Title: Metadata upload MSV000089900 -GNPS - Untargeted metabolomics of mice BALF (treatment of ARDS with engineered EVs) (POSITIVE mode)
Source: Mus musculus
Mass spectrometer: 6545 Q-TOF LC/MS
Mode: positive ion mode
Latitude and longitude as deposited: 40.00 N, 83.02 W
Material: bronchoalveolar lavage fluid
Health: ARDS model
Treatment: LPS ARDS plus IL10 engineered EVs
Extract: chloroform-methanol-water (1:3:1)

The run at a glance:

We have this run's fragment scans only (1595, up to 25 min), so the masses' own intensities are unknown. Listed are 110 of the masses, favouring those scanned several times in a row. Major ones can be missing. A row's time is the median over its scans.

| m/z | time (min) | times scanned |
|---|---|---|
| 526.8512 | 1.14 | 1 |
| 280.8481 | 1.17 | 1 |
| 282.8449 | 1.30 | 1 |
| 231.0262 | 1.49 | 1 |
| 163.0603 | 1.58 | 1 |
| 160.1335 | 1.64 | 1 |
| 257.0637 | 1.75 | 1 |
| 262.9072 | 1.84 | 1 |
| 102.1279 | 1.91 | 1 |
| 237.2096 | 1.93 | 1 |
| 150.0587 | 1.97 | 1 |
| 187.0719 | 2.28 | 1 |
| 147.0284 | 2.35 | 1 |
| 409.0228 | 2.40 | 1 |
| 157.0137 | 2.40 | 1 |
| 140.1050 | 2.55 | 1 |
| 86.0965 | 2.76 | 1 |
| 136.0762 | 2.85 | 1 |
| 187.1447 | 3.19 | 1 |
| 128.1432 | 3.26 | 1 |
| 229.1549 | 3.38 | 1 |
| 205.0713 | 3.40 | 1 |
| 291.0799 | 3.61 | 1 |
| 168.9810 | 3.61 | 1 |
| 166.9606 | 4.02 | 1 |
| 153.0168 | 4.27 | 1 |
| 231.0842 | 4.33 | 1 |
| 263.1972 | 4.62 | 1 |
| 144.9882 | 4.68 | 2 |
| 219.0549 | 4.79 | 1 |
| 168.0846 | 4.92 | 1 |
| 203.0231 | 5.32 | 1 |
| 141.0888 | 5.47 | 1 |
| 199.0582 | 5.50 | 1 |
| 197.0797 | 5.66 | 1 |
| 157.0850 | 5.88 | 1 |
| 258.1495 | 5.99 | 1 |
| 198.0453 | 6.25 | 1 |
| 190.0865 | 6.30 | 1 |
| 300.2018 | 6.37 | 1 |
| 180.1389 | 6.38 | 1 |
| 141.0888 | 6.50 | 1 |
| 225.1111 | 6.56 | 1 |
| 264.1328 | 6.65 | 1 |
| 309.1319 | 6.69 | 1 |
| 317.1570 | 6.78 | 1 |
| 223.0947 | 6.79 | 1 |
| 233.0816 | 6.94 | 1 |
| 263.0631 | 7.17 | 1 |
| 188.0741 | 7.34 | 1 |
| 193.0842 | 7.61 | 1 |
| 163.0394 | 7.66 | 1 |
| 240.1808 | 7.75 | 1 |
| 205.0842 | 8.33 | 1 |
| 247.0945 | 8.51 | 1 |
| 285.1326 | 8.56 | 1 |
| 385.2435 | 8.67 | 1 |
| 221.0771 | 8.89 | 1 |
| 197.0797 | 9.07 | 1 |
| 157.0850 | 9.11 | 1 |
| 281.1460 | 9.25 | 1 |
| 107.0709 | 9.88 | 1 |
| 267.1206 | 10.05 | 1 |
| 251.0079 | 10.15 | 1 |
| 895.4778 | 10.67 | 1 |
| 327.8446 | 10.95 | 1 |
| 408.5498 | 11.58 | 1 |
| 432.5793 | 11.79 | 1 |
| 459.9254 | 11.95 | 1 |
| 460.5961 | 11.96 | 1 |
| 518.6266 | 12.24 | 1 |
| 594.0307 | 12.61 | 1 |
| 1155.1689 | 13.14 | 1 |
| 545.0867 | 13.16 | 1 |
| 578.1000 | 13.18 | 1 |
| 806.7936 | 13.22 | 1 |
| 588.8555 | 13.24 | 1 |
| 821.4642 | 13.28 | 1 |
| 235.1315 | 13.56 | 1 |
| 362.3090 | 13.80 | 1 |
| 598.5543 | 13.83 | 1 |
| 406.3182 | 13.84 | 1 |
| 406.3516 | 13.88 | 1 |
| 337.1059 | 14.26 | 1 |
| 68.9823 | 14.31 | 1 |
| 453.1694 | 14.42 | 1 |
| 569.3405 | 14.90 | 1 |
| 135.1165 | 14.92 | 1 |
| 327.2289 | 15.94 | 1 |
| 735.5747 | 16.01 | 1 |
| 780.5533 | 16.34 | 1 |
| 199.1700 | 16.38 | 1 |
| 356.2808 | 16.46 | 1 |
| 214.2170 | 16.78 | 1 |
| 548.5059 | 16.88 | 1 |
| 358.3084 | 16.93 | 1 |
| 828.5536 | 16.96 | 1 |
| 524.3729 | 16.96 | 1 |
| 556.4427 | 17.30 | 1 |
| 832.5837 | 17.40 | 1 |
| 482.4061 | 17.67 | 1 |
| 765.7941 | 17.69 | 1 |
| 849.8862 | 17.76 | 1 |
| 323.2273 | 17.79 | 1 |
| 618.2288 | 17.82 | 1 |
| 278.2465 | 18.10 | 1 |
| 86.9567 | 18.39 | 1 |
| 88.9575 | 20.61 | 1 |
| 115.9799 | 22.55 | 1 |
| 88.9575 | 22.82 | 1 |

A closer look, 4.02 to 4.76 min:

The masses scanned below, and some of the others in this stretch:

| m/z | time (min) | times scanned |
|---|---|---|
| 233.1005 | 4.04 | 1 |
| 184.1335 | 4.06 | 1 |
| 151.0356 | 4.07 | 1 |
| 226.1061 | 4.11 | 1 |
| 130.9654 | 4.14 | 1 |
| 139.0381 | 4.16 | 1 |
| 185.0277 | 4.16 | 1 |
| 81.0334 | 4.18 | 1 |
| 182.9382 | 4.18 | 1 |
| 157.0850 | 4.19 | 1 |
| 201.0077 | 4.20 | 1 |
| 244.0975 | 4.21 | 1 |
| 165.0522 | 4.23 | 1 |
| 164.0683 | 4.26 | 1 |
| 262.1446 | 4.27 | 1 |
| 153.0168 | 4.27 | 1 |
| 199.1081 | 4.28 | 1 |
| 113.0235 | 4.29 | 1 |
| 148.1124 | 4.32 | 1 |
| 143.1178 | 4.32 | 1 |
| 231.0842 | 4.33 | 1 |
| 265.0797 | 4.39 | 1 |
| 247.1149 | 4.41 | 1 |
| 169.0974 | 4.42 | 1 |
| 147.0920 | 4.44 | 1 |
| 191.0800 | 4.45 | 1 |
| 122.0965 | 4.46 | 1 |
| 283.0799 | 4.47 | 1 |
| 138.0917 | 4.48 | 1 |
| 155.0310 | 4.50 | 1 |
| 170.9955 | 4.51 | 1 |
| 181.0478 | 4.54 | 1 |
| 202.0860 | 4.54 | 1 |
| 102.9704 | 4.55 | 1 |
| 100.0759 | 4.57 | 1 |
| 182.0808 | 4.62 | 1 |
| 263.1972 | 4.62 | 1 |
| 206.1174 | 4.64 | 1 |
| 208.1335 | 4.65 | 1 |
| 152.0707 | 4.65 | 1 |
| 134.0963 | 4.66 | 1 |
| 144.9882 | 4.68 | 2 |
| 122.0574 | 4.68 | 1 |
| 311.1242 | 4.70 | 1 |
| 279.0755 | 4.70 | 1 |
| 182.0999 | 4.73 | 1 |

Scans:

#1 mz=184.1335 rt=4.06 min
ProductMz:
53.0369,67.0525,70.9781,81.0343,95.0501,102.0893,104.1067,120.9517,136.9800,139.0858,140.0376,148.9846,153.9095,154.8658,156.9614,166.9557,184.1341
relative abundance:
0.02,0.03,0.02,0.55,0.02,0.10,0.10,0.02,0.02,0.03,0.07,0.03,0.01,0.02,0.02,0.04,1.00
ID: C10H18NO2+; most likely C10H17NO2 as [M+H]+. No structure assigned.
Peak formulas, by exact mass: 81.0343 = C5H5O+; 104.1067 = C5H14NO+ loss of C5H4O; 184.1341 = C10H18NO2+ precursor

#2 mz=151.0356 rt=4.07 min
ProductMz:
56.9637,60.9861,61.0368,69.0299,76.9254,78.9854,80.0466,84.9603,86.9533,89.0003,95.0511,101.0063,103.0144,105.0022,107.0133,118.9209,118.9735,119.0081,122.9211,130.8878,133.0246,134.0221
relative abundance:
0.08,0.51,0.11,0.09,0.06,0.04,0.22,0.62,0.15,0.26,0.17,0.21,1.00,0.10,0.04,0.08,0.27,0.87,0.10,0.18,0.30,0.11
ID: Mass differences fit H2O to 133.0246, CH4O to 119.0081. No confident formula. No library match.

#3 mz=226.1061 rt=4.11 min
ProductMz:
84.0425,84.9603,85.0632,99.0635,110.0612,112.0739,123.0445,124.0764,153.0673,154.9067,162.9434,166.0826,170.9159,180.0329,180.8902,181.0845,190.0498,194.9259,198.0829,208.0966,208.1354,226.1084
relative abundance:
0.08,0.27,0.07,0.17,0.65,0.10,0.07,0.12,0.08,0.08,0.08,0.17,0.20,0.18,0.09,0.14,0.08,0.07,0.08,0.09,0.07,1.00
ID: Mass differences fit CH3NO to 181.0845. No confident formula. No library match.

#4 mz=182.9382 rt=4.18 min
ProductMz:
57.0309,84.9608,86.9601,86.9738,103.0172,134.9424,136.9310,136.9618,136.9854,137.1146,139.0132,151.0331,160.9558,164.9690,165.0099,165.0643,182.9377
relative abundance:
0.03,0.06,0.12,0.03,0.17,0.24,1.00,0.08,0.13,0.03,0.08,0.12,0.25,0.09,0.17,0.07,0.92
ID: Best ion formula, uncertain: C5H2ClNaO2P+. This scan alone may not settle the call.

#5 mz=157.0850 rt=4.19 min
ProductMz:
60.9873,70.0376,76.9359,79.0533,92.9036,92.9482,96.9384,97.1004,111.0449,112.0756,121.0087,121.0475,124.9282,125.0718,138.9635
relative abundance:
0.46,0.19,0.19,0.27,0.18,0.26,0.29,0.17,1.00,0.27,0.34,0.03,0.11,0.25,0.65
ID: No confident formula. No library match.

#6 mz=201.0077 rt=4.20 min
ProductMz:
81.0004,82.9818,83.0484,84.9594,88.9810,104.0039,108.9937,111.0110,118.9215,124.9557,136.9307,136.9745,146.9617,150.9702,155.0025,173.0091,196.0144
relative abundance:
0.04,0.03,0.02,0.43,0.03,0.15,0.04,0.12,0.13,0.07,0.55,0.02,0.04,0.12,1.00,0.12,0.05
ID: Likely calcium adduct ion: CaC3H12NO4Cl+.

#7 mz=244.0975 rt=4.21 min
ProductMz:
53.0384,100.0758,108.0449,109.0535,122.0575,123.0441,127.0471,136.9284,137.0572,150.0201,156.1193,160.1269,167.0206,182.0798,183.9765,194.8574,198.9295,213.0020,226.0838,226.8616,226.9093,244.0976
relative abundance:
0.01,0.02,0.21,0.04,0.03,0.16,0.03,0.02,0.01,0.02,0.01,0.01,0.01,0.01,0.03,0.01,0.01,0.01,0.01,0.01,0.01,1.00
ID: Best ion formula, uncertain: C14H14NO3+. The call may need more than this one scan.
Peak formulas, by exact mass: 53.0384 = C4H5+; 108.0449 = C6H6NO+; 123.0441 = C7H7O2+; 244.0976 = C14H14NO3+ precursor

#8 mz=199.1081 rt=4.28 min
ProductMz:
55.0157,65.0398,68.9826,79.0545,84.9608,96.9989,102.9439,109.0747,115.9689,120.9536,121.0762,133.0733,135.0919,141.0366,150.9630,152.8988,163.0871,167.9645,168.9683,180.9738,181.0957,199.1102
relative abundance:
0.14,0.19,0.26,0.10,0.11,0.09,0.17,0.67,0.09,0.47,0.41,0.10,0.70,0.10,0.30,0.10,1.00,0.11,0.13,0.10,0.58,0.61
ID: Mass differences fit 2 H2O to 163.0871, CH2O2 + H2O to 135.0919. No confident formula. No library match.

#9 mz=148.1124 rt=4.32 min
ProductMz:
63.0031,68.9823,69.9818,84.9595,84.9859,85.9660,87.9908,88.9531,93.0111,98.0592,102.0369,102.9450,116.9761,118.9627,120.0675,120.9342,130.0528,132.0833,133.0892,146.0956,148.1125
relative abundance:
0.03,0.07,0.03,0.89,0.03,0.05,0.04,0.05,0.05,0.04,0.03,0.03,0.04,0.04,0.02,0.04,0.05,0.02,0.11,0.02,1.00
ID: C10H14N+; most likely C10H13N as [M+H]+. No structure assigned.

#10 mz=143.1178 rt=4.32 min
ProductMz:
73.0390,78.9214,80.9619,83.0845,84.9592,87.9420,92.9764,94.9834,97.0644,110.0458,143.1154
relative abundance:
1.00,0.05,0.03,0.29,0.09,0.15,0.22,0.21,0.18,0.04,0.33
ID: Ion formula C7H15N2O+; adduct and structure open.
Peak formulas, by exact mass: 73.0390 = C2H5N2O+ loss of C5H10; 97.0644 = C6H9O+ loss of CH6N2

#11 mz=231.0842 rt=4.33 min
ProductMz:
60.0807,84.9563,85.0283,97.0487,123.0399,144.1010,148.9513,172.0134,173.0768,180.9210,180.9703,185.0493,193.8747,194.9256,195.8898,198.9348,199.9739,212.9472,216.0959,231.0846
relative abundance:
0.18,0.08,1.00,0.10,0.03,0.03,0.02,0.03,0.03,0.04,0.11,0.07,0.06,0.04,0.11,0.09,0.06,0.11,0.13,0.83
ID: No confident formula. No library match.

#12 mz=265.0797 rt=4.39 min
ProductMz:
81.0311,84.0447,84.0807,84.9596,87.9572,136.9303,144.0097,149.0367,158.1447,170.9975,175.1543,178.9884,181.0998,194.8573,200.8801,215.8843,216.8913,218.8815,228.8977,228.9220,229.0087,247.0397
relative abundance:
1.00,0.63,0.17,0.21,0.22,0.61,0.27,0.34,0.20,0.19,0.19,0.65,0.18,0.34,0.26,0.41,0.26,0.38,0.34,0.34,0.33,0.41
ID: No confident formula. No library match.

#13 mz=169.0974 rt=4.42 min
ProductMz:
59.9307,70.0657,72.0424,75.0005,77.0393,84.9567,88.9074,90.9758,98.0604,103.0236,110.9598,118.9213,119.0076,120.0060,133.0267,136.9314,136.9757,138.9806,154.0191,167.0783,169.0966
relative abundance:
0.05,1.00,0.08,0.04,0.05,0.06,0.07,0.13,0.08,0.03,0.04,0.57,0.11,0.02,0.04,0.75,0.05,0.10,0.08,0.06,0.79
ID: C8H13N2O2+; most likely C8H12N2O2 as [M+H]+. No structure assigned.

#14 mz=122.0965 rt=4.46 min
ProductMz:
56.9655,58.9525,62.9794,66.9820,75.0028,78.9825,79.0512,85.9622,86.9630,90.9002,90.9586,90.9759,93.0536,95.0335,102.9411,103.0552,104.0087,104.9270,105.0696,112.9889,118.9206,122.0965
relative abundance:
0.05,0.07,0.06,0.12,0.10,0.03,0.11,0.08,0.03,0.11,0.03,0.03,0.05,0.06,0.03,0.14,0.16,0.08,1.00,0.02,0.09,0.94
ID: Ion formula C8H12N+; adduct and structure open.
Peak formulas, by exact mass: 105.0696 = C8H9+ loss of NH3; 122.0965 = C8H12N+ precursor

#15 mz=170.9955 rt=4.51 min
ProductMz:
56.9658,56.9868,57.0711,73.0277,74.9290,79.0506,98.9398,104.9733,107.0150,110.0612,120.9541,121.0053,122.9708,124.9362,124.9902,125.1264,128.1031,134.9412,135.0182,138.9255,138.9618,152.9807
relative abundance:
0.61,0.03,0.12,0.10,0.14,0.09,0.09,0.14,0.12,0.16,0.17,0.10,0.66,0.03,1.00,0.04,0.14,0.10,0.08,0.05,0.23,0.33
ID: Mass differences fit CH2O2 to 124.9902. No confident formula. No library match.

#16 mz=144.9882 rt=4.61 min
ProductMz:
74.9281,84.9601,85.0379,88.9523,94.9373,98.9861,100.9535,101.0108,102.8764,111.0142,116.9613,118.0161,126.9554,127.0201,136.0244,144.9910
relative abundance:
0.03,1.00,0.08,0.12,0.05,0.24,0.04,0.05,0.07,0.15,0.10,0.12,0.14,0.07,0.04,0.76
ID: Reads as inorganic or metal-containing ion.

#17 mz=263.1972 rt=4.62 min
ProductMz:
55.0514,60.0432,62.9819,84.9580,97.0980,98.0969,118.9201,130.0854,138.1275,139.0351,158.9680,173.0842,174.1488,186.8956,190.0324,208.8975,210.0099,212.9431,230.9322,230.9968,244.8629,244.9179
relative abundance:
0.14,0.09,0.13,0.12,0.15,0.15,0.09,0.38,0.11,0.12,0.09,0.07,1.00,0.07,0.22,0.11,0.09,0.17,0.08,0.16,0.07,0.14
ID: Best ion formula, uncertain: C12H27N2O4+.
Peak formulas, by exact mass: 98.0969 = C6H12N+; 130.0854 = C6H12NO2+; 138.1275 = C9H16N+; 174.1488 = C9H20NO2+ loss of C3H7NO2

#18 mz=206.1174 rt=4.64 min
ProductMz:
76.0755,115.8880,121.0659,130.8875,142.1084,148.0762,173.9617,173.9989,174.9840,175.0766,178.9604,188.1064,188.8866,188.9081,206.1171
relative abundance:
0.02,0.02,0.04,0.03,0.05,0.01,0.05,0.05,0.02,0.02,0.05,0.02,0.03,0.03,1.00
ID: Mass differences fit H2O to 188.1064. No confident formula. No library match.

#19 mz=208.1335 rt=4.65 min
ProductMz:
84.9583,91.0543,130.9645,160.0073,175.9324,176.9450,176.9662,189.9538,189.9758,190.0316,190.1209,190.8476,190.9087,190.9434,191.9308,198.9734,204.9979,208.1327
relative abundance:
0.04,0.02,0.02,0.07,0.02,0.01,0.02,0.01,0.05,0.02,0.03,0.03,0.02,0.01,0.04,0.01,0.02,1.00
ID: Best ion formula, uncertain: C12H18NO2+.

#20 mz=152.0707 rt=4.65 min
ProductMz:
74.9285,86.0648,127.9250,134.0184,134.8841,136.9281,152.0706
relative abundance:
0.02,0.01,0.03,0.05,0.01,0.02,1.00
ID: Best ion formula, uncertain: C8H10NO2+.

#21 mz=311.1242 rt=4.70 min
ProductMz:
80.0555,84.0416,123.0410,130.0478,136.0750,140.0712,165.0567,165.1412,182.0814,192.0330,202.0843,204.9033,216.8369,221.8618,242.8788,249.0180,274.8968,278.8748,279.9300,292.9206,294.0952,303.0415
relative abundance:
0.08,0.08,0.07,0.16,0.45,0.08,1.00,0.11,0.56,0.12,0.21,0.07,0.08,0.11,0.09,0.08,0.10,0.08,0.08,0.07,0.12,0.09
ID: [M+H]+ of C14H18N2O6; probably Glutamyltyrosine, NC(CCC(=O)NC(Cc1ccc(O)cc1)C(=O)O)C(=O)O or a near isomer. Likely class: Carboxylic acids and derivatives.
Peak formulas, by exact mass: 123.0410 = C2H7N2O4+; 136.0750 = C8H10NO+; 140.0712 = C7H10NO2+; 165.0567 = C12H7N+•; 182.0814 = C9H12NO3+
Candidates for C14H18N2O6 [M+H]+, with the chance of each: Glutamyltyrosine, NC(CCC(=O)NC(Cc1ccc(O)cc1)C(=O)O)C(=O)O, p=45%; alpha-Glutamyl-Tyrosine, NC(CCC(=O)O)C(=O)NC(Cc1ccc(O)cc1)C(=O)O, p=8%; NC(CCC(=O)NC(Cc1cccc(O)c1)C(=O)O)C(=O)O (in silico), p=3%; not listed, p=44%

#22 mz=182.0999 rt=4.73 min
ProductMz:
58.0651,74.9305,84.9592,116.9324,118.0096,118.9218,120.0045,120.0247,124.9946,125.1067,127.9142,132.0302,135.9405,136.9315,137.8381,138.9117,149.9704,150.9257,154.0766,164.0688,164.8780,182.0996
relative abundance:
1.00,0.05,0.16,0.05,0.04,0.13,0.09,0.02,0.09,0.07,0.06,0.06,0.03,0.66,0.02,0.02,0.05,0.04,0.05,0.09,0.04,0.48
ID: C10H16NS+; most likely C10H15NS as [M+H]+. No structure assigned.
Peak formulas, by exact mass: 58.0651 = C3H8N+; 182.0996 = C10H16NS+ precursor

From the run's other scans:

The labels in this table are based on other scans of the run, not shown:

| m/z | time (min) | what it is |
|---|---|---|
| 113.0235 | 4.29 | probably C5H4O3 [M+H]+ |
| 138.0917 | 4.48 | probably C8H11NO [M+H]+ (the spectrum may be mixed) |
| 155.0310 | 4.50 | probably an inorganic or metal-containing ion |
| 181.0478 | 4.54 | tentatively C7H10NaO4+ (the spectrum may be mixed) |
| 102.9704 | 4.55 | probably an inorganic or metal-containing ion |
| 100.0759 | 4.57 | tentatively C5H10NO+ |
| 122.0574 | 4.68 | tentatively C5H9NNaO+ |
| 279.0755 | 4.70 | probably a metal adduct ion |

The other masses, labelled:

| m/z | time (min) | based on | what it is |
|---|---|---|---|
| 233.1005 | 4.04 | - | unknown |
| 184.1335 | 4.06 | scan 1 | probably C10H17NO2 [M+H]+ |
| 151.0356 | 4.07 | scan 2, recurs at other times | unknown (perhaps background, or a peak's tail) |
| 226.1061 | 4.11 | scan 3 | unknown |
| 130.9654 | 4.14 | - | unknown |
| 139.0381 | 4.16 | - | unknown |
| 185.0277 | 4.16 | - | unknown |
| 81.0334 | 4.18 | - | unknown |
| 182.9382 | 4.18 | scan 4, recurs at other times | tentatively C5H2ClNaO2P+ (perhaps background, or a peak's tail) |
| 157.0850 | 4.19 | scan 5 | unknown |
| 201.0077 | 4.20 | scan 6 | probably a calcium adduct ion |
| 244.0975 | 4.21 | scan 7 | tentatively C14H14NO3+ |
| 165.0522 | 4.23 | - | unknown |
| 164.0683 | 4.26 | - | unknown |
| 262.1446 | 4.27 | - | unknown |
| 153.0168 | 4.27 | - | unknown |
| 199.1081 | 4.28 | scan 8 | unknown |
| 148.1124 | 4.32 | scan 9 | probably C10H13N [M+H]+ |
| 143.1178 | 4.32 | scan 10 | C7H15N2O+ |
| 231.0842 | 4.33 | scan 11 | unknown |
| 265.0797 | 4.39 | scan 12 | unknown |
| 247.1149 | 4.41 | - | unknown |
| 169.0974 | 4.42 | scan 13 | probably C8H12N2O2 [M+H]+ |
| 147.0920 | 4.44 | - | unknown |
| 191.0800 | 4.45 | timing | probably [M+Na]+ of the molecule that gives 169.0974 (C8H12N2O2) |
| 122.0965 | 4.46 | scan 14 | C8H12N+ |
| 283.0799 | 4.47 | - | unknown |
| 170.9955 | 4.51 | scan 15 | unknown |
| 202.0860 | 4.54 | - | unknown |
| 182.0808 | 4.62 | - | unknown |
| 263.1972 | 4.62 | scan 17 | tentatively C12H27N2O4+ |
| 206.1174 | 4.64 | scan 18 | unknown |
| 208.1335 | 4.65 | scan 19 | tentatively C12H18NO2+ |
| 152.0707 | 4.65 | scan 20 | tentatively C8H10NO2+ |
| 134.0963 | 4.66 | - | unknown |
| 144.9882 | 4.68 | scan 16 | probably an inorganic or metal-containing ion |
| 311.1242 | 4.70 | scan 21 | likely Glutamyltyrosine or an isomer, C14H18N2O6 [M+H]+ |
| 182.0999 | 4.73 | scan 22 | probably C10H15NS [M+H]+ |

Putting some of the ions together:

- At 4.42 min, 2 masses probably come from one molecule, C8H12N2O2: 169.0974 [M+H]+ and 191.0800 [M+Na]+.